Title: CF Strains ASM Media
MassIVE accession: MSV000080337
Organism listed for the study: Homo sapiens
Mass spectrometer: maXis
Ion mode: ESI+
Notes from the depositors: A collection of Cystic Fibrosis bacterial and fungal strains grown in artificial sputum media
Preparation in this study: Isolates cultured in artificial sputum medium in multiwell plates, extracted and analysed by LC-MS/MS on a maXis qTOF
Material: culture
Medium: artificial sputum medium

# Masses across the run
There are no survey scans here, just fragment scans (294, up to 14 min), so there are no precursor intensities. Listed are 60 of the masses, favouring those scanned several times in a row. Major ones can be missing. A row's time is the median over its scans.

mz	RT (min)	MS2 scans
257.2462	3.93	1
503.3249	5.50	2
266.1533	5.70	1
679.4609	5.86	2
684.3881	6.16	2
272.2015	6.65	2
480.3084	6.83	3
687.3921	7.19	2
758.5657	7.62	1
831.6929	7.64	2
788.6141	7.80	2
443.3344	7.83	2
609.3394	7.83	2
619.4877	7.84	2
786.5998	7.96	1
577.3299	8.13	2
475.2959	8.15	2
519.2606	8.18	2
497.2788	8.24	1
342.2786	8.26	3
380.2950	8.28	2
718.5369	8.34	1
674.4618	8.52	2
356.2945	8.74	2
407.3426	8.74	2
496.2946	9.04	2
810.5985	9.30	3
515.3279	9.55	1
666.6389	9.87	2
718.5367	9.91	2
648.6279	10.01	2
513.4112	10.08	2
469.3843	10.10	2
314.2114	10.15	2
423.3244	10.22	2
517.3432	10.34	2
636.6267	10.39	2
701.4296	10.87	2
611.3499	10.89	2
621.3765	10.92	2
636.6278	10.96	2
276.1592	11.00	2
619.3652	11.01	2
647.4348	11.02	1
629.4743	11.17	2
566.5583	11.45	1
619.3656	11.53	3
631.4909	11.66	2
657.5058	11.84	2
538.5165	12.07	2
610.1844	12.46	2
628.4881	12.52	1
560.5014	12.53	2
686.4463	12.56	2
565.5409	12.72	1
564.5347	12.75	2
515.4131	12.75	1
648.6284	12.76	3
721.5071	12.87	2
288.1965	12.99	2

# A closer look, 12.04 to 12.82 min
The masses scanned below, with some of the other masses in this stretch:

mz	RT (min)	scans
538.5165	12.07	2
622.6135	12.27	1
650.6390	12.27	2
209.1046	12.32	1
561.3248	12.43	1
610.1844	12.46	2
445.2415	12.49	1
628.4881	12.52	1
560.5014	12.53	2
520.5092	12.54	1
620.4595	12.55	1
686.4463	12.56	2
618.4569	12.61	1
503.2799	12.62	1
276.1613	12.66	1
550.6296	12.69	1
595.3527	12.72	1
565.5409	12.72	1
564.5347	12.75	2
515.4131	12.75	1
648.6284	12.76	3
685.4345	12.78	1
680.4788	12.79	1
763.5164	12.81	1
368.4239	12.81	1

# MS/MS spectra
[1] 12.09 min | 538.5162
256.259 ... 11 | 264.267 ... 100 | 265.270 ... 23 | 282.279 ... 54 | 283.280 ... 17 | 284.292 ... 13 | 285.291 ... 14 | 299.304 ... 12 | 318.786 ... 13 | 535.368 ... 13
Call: A weak lead: Cer 34:1;O2, C34H67NO3, [M+H]+. (p = 0.56).
Peaks:
264.267: C18H34N+
282.279: C18H36NO+

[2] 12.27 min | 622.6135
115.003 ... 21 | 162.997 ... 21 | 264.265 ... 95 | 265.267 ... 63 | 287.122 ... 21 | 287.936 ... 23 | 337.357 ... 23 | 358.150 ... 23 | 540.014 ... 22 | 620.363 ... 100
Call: Ion formula probably C40H80NO3+. Some main peaks are unassigned, so the spectrum may be mixed.

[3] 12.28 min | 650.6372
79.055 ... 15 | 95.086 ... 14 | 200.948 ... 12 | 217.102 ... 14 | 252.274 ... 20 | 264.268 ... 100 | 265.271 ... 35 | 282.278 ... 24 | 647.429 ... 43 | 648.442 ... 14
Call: By mass alone: 95.086 C7H11+, 79.055 C6H7+.

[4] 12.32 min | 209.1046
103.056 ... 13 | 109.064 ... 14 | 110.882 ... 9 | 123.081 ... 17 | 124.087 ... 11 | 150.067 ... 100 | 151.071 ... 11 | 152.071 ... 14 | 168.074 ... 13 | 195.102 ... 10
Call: Ion formula probably C9H13N4O2+. (p = 0.80).
Peaks:
109.064: C7H9O+
124.087: C6H10N3+ loss of C3H3NO2
150.067: C7H8N3O+ loss of C2H5NO

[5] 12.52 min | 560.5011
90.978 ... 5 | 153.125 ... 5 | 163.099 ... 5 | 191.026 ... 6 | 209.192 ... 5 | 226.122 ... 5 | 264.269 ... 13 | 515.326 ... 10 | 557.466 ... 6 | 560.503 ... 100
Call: Ion formula C34H67NNaO3+; adduct and structure open. This ion alone may not settle the call.

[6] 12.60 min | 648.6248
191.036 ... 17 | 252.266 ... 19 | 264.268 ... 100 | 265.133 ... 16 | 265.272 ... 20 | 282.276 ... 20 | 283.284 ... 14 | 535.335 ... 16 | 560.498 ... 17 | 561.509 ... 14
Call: Ion formula C42H82NO3+; adduct and structure open. A better scan would help confirm this. Some main peaks are unassigned, so the spectrum may be mixed.

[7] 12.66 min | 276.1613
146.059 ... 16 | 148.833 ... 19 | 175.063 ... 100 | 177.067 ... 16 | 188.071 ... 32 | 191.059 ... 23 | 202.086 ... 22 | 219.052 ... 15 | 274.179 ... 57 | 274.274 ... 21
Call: Ion formula probably C16H22NO3+.

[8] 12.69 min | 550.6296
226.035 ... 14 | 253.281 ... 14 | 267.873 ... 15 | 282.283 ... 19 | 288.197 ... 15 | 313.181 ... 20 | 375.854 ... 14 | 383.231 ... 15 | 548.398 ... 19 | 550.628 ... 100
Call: Ion formula probably C38H80N+. Some main peaks are unassigned, so the spectrum may be mixed.

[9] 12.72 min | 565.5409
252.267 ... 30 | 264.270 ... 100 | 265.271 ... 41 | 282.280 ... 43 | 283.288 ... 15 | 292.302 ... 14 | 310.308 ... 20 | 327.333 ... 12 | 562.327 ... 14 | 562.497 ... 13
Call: A weak lead: Cer 36:2;O2, C36H69NO3, [M+H]+. The selected precursor is its M+1 isotope peak. (p = 0.64)

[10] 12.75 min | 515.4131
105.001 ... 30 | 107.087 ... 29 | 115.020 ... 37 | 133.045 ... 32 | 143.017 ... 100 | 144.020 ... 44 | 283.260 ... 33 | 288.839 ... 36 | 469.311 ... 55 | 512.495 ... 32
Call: Ion formula probably C30H59O4S+.

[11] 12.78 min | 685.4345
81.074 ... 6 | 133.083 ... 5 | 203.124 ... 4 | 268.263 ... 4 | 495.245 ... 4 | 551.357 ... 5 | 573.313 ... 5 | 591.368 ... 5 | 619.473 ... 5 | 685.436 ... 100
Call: Ion formula C42H63NaO4P+; adduct and structure open. This ion alone may not settle the call.

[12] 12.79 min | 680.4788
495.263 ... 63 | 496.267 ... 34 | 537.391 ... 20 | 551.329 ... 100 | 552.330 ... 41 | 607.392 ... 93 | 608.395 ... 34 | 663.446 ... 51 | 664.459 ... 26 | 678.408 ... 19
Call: Likely Tris(2,4-di-tert-butylphenyl)phosphate, CC(C)(C)c1ccc(OP(=O)(Oc2ccc(C(C)(C)C)cc2C(C)(C)C)Oc2ccc(C(C)(C)C)cc2C(C)(C)C)c(C(C)(C)C)c1 (C42H63O4P, [M+NH4]+). (p = 0.77).
Peaks:
495.263: C30H40O4P+
551.329: C34H48O4P+
607.392: C38H56O4P+ loss of C4H11N
Chance of each structure for C42H63O4P [M+NH4]+:
Tris(2,4-di-tert-butylphenyl)phosphate, CC(C)(C)c1ccc(OP(=O)(Oc2ccc(C(C)(C)C)cc2C(C)(C)C)Oc2ccc(C(C)(C)C)cc2C(C)(C)C)c(C(C)(C)C)c1: 77%
other: 23%

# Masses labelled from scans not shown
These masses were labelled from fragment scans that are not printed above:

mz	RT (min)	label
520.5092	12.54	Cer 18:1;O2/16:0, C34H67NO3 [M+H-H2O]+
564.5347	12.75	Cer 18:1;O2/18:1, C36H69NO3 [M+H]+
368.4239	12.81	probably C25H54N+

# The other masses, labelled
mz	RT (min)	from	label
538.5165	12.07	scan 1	tentatively Cer 34:1;O2, C34H67NO3 [M+H]+
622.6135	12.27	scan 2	tentatively C40H80NO3+ (the spectrum may be mixed)
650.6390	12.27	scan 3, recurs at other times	no label (perhaps background, or a peak's tail)
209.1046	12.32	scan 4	tentatively C9H13N4O2+
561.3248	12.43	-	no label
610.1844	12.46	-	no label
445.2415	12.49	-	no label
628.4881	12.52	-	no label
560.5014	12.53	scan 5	probably C34H67NNaO3+
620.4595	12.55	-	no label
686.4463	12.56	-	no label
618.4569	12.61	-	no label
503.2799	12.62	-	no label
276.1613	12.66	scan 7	tentatively C16H22NO3+
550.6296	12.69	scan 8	tentatively C38H80N+ (the spectrum may be mixed)
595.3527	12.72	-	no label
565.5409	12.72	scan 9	perhaps an isotope peak of C36H70NO3+
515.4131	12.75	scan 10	tentatively C30H59O4S+
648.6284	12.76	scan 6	probably C42H82NO3+ (the spectrum may be mixed)
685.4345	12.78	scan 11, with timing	probably [M+Na]+ of the molecule that gives 680.4788 (likely Tris(2,4-di-tert-butylphenyl)phosphate), usually a lab contaminant
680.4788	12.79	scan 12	likely Tris(2,4-di-tert-butylphenyl)phosphate, C42H63O4P [M+NH4]+, usually a lab contaminant
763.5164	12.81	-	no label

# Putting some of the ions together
- At 12.79 min, 2 masses probably come from one molecule, likely Tris(2,4-di-tert-butylphenyl)phosphate (C42H63O4P), usually a lab contaminant: 680.4788 [M+NH4]+ and 685.4345 [M+Na]+.